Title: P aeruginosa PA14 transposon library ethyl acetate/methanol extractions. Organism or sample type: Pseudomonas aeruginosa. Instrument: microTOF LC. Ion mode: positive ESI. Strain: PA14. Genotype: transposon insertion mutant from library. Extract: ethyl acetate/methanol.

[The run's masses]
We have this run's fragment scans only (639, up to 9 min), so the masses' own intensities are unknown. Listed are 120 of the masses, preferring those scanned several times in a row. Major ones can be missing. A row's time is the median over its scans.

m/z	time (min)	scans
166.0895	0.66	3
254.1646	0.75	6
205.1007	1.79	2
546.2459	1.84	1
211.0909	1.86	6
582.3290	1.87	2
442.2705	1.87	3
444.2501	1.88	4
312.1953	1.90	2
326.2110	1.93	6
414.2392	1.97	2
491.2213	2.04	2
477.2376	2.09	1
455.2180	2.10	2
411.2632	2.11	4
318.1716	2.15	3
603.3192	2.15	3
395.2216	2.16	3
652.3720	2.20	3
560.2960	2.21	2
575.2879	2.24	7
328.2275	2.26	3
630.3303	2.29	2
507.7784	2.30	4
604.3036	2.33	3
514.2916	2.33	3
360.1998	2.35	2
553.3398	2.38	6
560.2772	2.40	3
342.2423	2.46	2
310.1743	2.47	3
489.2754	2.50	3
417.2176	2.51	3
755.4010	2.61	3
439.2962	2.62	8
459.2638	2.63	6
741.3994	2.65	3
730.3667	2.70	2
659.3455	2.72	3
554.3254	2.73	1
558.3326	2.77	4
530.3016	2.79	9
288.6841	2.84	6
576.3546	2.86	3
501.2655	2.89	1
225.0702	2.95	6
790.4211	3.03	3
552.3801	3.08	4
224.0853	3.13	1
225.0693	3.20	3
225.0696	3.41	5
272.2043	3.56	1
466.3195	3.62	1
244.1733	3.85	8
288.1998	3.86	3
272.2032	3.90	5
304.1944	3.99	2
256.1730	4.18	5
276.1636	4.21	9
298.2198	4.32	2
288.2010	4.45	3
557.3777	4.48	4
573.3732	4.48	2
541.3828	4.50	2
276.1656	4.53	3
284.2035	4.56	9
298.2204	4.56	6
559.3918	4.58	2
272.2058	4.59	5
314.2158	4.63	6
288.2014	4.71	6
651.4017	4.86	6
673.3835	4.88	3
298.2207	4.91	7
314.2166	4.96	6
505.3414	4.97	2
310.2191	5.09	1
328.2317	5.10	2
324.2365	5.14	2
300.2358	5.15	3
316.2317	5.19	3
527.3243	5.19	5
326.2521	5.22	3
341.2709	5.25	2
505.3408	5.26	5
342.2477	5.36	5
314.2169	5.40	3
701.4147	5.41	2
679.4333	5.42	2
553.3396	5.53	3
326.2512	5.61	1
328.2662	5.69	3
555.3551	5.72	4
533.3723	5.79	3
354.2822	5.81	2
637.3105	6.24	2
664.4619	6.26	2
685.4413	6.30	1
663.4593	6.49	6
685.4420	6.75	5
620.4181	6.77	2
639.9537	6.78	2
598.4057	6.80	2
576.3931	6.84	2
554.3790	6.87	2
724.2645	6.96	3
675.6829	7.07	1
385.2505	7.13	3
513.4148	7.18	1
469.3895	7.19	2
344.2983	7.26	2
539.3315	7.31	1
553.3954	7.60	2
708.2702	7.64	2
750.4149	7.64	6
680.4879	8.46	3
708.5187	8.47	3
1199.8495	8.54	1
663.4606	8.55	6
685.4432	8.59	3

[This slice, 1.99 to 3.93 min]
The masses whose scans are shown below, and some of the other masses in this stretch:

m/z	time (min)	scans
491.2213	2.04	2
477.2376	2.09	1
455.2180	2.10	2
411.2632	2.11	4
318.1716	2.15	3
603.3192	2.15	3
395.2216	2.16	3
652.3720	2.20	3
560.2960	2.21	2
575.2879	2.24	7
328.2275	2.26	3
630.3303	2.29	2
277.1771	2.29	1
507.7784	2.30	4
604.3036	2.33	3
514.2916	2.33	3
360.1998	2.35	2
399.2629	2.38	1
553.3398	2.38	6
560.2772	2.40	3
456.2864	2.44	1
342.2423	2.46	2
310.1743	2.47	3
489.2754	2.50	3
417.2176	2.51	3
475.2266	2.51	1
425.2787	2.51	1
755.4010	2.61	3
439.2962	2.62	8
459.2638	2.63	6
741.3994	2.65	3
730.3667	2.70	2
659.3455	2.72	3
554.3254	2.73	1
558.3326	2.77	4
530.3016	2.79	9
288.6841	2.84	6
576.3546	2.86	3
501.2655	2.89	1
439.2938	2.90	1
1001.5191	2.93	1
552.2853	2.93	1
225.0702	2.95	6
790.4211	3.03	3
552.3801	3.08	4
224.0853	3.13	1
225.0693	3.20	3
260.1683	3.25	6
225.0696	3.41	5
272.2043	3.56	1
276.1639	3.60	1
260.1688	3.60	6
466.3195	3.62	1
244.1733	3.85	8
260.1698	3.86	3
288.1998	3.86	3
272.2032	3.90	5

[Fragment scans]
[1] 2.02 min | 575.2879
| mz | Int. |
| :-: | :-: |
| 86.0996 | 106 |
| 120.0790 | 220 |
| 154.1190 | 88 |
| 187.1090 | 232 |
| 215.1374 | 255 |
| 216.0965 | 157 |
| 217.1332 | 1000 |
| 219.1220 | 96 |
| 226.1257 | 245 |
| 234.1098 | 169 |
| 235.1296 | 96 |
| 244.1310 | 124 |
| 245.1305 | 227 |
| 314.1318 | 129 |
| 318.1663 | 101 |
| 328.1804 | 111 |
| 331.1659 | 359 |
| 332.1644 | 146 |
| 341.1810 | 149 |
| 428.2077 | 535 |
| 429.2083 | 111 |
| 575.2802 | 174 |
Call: [M+H]+ of C27H38N6O8; probably NC(=O)CCC(NC(=O)C1CCCN1C(=O)C1CCCN1C(=O)C(N)Cc1ccccc1)C(=O)NC(CO)C(=O)O or a near isomer. Likely class: Polypeptides. A better scan would help confirm this.
Assigned peaks: 120.0790 C8H10N+ | 187.1090 C8H15N2O3+ | 217.1332 C13H17N2O+ | 575.2802 C27H39N6O8+ (precursor)

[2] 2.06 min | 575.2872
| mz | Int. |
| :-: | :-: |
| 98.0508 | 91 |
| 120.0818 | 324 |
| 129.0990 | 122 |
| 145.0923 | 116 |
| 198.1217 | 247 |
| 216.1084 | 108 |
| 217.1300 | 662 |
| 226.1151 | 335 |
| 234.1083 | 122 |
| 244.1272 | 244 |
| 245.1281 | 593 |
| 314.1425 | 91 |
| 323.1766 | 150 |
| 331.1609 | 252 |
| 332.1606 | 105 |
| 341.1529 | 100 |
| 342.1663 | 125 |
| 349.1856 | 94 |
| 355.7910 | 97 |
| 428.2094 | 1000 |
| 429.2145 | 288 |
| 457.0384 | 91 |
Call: Tentatively NC(=O)CCC(NC(=O)C1CCCN1C(=O)C1CCCN1C(=O)C(N)Cc1ccccc1)C(=O)NC(CO)C(=O)O or a related isomer (C27H38N6O8, [M+H]+). Likely class: Polypeptides. A better scan would help confirm this.
Assigned peaks: 120.0818 C8H10N+ | 216.1084 C7H14N5O3+ | 217.1300 C8H17N4O3+ | 226.1151 C5H16N5O5+ | 234.1083 C8H16N3O5+ | 245.1281 C14H17N2O2+

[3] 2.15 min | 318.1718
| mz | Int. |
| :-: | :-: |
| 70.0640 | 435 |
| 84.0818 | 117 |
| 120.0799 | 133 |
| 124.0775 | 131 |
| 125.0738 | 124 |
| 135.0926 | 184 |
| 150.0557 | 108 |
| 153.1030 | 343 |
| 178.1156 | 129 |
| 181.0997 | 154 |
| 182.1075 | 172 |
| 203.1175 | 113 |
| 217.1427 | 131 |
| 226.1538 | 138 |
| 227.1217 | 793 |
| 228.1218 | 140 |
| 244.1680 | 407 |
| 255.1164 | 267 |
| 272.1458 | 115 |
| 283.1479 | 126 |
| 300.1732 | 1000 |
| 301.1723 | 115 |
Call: Tentative composition C18H24NO4+. A better scan would help confirm this. Some main peaks are unassigned, so the spectrum may be mixed.

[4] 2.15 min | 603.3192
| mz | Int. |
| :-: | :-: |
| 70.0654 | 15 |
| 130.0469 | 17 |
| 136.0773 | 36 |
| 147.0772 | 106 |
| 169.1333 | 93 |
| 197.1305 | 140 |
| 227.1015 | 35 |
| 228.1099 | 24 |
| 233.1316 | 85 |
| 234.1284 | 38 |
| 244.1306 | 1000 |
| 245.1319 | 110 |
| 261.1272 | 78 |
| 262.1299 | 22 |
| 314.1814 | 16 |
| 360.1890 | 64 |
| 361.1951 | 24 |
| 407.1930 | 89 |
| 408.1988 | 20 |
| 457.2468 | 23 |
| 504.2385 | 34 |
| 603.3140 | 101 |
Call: [M+H]+ of C29H42N6O8; probably CC(C)C(N)C(=O)N1CCCC1C(=O)NC(Cc1ccc(O)cc1)C(=O)N1CCCC1C(=O)NC(CCC(N)=O)C(=O)O or a near isomer. Likely class: Polypeptides.
Assigned peaks: 147.0772 C5H11N2O3+ | 169.1333 C9H17N2O+ | 233.1316 C18H17+ | 261.1272 C19H17O+ | 603.3140 C29H43N6O8+ (precursor)

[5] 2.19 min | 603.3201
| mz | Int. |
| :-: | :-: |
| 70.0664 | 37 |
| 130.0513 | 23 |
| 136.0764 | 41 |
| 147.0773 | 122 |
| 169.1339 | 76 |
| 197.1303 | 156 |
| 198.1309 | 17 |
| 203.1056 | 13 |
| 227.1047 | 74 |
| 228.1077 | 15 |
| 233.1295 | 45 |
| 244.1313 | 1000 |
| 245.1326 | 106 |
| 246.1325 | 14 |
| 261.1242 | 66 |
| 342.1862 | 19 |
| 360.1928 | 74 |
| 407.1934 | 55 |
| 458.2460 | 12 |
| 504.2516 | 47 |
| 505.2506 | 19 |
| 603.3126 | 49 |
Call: [M+H]+ of C29H42N6O8; probably CC(C)C(N)C(=O)N1CCCC1C(=O)NC(Cc1ccc(O)cc1)C(=O)N1CCCC1C(=O)NC(CCC(N)=O)C(=O)O or a near isomer. Likely class: Polypeptides.
Assigned peaks: 136.0764 C8H10NO+ | 147.0773 C5H11N2O3+ | 169.1339 C9H17N2O+ | 233.1295 C13H17N2O2+ | 603.3126 C29H43N6O8+ (precursor)

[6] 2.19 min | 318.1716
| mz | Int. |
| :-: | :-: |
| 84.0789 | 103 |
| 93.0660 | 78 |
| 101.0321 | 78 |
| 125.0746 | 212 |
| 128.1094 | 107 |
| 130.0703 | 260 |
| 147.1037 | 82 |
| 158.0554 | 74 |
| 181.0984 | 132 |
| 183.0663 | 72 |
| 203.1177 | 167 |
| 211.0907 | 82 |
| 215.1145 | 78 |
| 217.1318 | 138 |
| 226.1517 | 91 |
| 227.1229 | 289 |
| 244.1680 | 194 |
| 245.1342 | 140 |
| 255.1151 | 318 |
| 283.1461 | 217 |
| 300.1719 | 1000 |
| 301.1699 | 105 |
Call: Tentative composition C18H24NO4+. A better scan would help confirm this. Some main peaks are unassigned, so the spectrum may be mixed.

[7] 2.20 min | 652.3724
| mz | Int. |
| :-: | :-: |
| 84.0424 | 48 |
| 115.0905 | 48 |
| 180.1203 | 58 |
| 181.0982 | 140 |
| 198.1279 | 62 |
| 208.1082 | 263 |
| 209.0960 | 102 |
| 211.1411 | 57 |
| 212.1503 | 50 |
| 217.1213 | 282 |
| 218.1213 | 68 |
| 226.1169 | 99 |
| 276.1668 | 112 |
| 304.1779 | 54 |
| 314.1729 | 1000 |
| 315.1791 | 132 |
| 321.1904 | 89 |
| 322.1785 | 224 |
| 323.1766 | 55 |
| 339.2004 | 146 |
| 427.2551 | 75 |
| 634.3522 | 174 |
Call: Likely formula C30H49N7O9 ([M+H]+, ion C30H50N7O9+). Likely class: Polypeptides.
Possible structures for C30H49N7O9 [M+H]+ (probability): 13% CC(C)CC(NC(=O)C1CCCN1C(=O)C(N)CCC(N)=O)C(=O)N1CCCC1C(=O)N1CCCC1C(=O)NC(C(=O)O)C(C)O (in silico) | 87% none of these
Assigned peaks: 181.0982 C9H13N2O2+ | 198.1279 C14H16N+ | 208.1082 C10H14N3O2+ | 209.0960 C15H13O+ | 211.1411 C6H19N4O4+ | 212.1503 C9H18N5O+ | 276.1668 C10H22N5O4+ | 634.3522 C30H48N7O8+ (loss of H2O)

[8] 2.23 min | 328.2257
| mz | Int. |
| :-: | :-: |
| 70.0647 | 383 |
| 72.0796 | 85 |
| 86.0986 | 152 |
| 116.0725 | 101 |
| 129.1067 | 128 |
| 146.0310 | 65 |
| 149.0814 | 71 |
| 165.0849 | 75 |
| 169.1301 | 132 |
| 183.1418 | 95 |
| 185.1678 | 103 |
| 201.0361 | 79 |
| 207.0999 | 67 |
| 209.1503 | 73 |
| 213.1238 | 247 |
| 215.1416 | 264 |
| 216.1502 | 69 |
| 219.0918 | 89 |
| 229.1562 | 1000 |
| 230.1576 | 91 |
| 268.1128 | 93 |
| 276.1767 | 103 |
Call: Tentative composition C16H30N3O4+.
Possible structures for C16H29N3O4 [M+H]+ (probability): 21% Diprotin B, CC(C)CC(NC(=O)C1CCCN1C(=O)C(N)C(C)C)C(=O)O | 11% CCC(C)C(NC(=O)C1CCCN1C(=O)C(N)C(C)C)C(=O)O | 3% Val-Ile-Pro, CCC(C)C(NC(=O)C(N)C(C)C)C(=O)N1CCCC1C(=O)O | 3% Ile-Pro-Val, CCC(C)C(N)C(=O)N1CCCC1C(=O)NC(C(=O)O)C(C)C | 62% none of these
Assigned peaks: 70.0647 C4H8N+ | 72.0796 C4H10N+ | 149.0814 C6H13O4+ (loss of C10H17N3) | 209.1503 C8H21N2O4+ (loss of C8H9N) | 213.1238 C10H17N2O3+ (loss of C6H13NO) | 216.1502 C13H18N3+ | 229.1562 C11H21N2O3+ (loss of C5H9NO)

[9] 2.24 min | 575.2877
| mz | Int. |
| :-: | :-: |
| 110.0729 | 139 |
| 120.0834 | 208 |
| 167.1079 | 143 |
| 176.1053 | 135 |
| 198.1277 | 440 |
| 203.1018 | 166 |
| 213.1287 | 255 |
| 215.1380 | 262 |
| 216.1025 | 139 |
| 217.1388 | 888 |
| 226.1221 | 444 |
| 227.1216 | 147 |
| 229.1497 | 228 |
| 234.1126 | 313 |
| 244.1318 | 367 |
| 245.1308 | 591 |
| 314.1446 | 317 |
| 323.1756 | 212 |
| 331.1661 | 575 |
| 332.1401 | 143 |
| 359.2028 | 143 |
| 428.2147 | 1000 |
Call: Tentatively NC(=O)CCC(NC(=O)C1CCCN1C(=O)C1CCCN1C(=O)C(N)Cc1ccccc1)C(=O)NC(CO)C(=O)O or a related isomer (C27H38N6O8, [M+H]+). Likely class: Polypeptides. A better scan would help confirm this.
Assigned peaks: 167.1079 C10H15O2+ | 198.1277 C14H16N+ | 215.1380 C10H19N2O3+ | 216.1025 C13H14NO2+ | 217.1388 C7H17N6O2+ | 226.1221 C15H16NO+ | 227.1216 C7H19N2O6+ | 234.1126 C13H16NO3+ | 314.1446 C12H20N5O5+

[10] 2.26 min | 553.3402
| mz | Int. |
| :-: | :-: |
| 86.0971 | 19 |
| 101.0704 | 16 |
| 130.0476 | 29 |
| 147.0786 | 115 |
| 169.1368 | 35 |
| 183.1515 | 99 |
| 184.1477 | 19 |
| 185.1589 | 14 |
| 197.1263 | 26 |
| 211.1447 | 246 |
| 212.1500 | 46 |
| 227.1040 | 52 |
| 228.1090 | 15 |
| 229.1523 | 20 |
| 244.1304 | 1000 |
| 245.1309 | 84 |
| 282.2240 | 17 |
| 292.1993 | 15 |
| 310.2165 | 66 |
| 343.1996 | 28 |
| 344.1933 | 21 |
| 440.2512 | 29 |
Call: Tentatively CC(C)CC(N)C(=O)N1CCCC1C(=O)NC(C(=O)N1CCCC1C(=O)NC(CCC(N)=O)C(=O)O)C(C)C or a related isomer (C26H44N6O7, [M+H]+).
Assigned peaks: 211.1447 C11H19N2O2+ | 310.2165 C21H28NO+

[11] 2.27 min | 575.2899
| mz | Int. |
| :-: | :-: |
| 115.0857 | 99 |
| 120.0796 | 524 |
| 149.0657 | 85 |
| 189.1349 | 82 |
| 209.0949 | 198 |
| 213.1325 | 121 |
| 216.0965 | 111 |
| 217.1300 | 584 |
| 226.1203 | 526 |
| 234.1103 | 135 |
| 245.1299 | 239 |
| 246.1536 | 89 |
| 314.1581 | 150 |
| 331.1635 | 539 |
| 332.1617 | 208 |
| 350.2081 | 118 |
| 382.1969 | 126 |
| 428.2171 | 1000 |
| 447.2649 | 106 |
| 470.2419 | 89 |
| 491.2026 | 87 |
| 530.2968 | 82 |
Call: Tentatively NC(=O)CCC(NC(=O)C1CCCN1C(=O)C1CCCN1C(=O)C(N)Cc1ccccc1)C(=O)NC(CO)C(=O)O or a related isomer (C27H38N6O8, [M+H]+). A better scan would help confirm this.
Assigned peaks: 115.0857 C5H11N2O+ | 120.0796 C8H10N+ | 189.1349 C7H17N4O2+ | 209.0949 C15H13O+ | 217.1300 C8H17N4O3+ | 246.1536 C9H20N5O3+ | 470.2419 C24H32N5O5+ (loss of C3H7NO3) | 491.2026 C25H27N6O5+

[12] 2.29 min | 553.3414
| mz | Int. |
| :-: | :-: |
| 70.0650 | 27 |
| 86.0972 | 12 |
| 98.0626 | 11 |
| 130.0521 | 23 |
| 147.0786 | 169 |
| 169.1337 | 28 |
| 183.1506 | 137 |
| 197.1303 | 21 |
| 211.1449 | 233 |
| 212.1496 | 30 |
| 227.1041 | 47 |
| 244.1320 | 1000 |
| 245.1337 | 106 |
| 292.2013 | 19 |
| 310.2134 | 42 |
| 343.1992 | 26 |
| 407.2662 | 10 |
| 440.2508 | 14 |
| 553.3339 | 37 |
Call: Tentatively CC(C)CC(N)C(=O)N1CCCC1C(=O)NC(C(=O)N1CCCC1C(=O)NC(CCC(N)=O)C(=O)O)C(C)C or a related isomer (C26H44N6O7, [M+H]+).
Assigned peaks: 183.1506 C10H19N2O+ | 211.1449 C11H19N2O2+ | 553.3339 C26H45N6O7+ (precursor)

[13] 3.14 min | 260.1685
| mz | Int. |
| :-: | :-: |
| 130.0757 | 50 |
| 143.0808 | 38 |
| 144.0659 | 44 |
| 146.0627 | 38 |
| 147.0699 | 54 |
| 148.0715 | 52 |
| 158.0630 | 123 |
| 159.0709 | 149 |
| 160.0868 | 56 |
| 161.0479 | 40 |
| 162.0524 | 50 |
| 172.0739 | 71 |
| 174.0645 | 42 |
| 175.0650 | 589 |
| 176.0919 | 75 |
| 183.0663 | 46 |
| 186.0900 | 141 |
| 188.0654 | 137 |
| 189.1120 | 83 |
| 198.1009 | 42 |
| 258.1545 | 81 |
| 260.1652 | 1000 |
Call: Likely calcium adduct ion: CaC15H26N+. A better scan would help confirm this.

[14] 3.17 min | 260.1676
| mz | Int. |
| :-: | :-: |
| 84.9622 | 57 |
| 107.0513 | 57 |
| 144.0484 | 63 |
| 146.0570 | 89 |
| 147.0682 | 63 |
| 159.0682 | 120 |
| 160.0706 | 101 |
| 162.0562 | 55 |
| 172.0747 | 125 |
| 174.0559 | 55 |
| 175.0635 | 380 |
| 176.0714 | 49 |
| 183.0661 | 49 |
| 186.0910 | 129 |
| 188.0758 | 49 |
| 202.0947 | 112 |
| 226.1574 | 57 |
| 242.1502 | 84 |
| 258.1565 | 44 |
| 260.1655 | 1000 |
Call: Likely calcium adduct ion: CaC15H26N+.

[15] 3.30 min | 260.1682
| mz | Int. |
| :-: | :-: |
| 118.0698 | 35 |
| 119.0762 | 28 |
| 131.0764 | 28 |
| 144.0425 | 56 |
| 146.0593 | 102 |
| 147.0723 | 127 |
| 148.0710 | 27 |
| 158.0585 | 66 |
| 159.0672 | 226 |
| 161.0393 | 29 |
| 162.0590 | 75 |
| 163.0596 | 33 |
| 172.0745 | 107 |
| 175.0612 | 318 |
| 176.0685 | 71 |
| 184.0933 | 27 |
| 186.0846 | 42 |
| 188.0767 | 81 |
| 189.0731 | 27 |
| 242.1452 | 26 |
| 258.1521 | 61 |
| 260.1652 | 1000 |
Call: Likely calcium adduct ion: CaC15H26N+.

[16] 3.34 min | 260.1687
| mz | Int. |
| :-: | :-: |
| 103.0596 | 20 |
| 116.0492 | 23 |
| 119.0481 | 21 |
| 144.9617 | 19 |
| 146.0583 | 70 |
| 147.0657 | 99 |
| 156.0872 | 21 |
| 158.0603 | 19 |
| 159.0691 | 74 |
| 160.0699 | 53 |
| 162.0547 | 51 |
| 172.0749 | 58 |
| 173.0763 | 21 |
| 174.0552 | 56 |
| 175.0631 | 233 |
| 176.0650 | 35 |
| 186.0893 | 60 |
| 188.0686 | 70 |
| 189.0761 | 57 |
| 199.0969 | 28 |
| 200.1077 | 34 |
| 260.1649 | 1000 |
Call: Likely calcium adduct ion: CaC15H26N+. A better scan would help confirm this.

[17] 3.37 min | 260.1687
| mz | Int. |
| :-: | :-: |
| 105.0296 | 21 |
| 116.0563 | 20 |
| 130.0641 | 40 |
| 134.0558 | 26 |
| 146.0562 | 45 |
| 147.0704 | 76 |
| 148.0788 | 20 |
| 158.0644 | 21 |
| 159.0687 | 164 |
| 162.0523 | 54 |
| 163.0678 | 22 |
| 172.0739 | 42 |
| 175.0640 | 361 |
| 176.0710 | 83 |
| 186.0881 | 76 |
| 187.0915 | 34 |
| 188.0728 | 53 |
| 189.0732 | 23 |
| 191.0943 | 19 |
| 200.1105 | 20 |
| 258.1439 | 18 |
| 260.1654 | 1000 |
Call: Likely calcium adduct ion: CaC15H26N+.

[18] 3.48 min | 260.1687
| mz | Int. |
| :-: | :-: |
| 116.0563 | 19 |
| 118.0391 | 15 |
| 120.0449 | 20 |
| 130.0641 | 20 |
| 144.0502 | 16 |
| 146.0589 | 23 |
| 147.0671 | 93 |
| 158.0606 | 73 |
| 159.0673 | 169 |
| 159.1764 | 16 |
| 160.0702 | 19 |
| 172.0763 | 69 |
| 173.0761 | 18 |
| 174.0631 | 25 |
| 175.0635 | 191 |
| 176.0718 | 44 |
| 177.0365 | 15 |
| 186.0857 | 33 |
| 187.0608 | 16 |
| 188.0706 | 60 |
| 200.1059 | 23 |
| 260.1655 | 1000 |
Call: Likely calcium adduct ion: CaC15H26N+.

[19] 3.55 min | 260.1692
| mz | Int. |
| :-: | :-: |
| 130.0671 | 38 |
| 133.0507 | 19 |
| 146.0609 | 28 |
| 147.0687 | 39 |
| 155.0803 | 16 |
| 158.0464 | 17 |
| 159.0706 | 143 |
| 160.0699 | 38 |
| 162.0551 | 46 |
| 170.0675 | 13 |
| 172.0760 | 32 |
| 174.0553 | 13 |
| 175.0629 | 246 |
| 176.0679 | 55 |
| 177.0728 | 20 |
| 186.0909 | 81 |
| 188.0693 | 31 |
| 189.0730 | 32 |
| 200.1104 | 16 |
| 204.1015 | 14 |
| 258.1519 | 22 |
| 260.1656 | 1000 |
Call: Likely calcium adduct ion: CaC15H26N+.

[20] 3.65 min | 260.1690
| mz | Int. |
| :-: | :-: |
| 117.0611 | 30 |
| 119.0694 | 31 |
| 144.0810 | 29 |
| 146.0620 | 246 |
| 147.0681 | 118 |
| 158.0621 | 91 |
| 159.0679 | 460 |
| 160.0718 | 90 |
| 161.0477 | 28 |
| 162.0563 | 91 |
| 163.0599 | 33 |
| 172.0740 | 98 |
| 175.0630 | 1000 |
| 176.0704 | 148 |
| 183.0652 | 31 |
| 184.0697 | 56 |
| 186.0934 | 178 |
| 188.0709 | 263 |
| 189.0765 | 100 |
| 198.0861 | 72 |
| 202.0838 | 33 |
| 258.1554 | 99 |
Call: Likely calcium adduct ion: CaC15H26N+.

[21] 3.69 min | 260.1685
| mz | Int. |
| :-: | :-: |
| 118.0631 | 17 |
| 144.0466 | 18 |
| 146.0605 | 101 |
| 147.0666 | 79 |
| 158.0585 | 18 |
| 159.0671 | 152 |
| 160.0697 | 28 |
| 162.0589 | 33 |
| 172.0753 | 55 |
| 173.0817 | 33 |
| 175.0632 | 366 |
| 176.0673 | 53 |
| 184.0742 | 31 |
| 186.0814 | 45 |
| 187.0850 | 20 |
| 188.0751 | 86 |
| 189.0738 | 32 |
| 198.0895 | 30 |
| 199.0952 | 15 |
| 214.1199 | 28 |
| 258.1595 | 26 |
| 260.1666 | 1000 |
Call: Likely calcium adduct ion: CaC15H26N+.

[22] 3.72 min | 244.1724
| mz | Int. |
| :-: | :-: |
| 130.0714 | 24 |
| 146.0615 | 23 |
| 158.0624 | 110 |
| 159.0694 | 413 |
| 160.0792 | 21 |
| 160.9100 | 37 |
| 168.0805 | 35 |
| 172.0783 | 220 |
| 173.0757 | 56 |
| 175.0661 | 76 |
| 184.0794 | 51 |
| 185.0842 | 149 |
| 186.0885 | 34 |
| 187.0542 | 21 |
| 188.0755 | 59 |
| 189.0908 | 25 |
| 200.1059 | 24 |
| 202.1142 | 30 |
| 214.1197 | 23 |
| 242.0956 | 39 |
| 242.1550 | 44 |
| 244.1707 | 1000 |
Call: C16H21NO, seen as [M+H]+; assigned to HHQ, CCCCCCCc1cc(=O)c2ccccc2[nH]1.

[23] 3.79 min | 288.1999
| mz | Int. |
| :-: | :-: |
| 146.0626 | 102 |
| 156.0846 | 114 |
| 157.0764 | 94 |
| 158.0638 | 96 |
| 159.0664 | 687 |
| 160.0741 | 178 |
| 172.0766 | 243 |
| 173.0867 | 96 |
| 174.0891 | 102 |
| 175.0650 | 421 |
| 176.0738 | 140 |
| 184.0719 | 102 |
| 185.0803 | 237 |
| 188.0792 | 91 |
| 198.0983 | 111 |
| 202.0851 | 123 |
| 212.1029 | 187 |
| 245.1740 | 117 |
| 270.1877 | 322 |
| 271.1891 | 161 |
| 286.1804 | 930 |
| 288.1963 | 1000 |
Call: Tentative composition C18H26NO2+. A better scan would help confirm this.

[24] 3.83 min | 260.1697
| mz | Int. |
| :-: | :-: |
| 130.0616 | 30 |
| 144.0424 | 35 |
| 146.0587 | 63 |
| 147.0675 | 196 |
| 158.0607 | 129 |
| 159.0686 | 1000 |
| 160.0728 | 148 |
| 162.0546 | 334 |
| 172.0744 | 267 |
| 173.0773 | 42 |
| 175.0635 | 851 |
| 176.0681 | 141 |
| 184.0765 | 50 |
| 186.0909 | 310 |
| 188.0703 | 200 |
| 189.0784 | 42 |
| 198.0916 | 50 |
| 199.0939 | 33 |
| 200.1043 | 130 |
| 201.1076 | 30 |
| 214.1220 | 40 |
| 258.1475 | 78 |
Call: Likely calcium adduct ion: CaC15H26N+.

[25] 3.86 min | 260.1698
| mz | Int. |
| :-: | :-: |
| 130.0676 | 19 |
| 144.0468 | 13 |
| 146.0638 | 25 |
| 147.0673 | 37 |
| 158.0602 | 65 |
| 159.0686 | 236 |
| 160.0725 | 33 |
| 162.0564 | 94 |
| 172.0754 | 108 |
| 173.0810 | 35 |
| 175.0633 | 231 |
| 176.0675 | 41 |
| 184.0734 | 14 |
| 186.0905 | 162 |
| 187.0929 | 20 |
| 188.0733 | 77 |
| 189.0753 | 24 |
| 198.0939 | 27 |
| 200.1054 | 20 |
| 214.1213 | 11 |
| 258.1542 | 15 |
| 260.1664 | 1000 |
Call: Likely calcium adduct ion: CaC15H26N+.

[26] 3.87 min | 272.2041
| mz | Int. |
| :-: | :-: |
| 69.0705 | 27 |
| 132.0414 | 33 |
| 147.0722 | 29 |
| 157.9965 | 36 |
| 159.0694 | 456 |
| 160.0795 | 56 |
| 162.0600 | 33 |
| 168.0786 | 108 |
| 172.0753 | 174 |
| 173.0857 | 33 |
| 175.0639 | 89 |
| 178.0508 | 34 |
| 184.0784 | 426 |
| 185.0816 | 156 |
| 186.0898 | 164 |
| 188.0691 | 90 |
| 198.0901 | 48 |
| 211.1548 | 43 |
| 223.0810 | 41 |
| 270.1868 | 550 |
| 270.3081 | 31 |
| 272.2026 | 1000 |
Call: Tentative composition C18H26NO+. A better scan would help confirm this.

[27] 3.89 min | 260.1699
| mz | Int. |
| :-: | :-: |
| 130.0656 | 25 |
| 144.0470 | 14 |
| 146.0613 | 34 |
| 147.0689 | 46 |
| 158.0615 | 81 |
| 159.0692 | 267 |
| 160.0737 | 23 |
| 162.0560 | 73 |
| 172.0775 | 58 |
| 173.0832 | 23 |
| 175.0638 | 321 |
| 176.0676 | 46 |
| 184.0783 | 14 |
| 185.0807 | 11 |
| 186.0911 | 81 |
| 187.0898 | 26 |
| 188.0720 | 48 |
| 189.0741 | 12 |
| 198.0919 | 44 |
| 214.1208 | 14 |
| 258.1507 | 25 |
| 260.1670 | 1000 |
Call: Likely calcium adduct ion: CaC15H26N+.

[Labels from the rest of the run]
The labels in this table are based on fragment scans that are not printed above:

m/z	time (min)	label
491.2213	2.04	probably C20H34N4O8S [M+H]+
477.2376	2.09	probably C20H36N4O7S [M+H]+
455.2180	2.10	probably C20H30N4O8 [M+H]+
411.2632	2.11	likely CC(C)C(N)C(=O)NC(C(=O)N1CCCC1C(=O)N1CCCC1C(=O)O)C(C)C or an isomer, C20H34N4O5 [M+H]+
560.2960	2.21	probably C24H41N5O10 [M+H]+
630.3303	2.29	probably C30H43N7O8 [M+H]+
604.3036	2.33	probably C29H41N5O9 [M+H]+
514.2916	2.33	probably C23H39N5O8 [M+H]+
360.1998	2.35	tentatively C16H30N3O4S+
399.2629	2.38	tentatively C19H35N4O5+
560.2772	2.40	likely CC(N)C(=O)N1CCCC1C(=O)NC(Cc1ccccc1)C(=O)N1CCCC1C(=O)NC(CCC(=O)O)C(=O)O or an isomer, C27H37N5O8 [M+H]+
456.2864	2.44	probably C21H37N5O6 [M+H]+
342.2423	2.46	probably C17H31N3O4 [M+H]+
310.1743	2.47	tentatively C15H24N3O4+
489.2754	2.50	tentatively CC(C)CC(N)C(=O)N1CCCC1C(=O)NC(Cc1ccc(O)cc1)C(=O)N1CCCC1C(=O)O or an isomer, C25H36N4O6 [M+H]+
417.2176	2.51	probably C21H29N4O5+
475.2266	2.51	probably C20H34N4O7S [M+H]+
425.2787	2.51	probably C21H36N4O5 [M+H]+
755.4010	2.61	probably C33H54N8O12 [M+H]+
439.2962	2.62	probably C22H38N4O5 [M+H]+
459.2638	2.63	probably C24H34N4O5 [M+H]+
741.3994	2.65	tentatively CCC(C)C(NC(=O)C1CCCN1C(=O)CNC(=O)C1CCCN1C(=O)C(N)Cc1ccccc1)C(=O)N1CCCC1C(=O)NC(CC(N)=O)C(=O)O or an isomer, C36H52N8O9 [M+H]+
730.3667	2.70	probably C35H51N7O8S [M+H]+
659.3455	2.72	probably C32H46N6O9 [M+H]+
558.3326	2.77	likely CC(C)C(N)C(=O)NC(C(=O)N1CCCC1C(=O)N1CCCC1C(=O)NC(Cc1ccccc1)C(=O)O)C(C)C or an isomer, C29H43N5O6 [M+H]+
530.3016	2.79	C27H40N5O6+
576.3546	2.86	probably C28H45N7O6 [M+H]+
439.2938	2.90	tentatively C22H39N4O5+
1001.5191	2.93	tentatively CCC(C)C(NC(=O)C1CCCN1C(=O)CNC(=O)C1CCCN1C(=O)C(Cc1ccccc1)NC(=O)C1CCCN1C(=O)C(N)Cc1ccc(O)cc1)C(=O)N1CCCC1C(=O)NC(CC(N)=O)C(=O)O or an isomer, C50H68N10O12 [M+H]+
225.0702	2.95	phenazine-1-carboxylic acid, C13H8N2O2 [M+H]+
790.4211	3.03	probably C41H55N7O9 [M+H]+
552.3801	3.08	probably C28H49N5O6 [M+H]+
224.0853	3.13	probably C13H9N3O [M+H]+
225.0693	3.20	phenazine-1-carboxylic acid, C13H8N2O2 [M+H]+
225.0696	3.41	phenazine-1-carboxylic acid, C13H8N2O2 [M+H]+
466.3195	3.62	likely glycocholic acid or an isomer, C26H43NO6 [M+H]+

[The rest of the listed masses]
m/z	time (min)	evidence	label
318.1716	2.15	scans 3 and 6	tentatively C18H24NO4+ (the spectrum may be mixed)
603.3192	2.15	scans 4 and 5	likely CC(C)C(N)C(=O)N1CCCC1C(=O)NC(Cc1ccc(O)cc1)C(=O)N1CCCC1C(=O)NC(CCC(N)=O)C(=O)O or an isomer, C29H42N6O8 [M+H]+
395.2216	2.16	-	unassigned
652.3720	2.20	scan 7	probably C30H49N7O9 [M+H]+
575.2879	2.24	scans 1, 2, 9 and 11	likely NC(=O)CCC(NC(=O)C1CCCN1C(=O)C1CCCN1C(=O)C(N)Cc1ccccc1)C(=O)NC(CO)C(=O)O or an isomer, C27H38N6O8 [M+H]+
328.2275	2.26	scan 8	tentatively C16H30N3O4+
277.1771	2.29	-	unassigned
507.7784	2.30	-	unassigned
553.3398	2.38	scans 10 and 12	tentatively CC(C)CC(N)C(=O)N1CCCC1C(=O)NC(C(=O)N1CCCC1C(=O)NC(CCC(N)=O)C(=O)O)C(C)C or an isomer, C26H44N6O7 [M+H]+
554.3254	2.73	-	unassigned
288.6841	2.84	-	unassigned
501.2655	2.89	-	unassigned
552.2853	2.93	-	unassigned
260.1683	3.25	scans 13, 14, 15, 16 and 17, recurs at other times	probably a calcium adduct ion (perhaps background, or a peak's tail)
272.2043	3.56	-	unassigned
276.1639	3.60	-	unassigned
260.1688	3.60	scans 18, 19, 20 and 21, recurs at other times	probably a calcium adduct ion (perhaps background, or a peak's tail)
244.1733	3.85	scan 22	likely HHQ, C16H21NO [M+H]+
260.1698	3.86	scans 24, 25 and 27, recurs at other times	probably a calcium adduct ion (perhaps background, or a peak's tail)
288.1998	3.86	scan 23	tentatively C18H26NO2+
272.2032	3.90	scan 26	tentatively C18H26NO+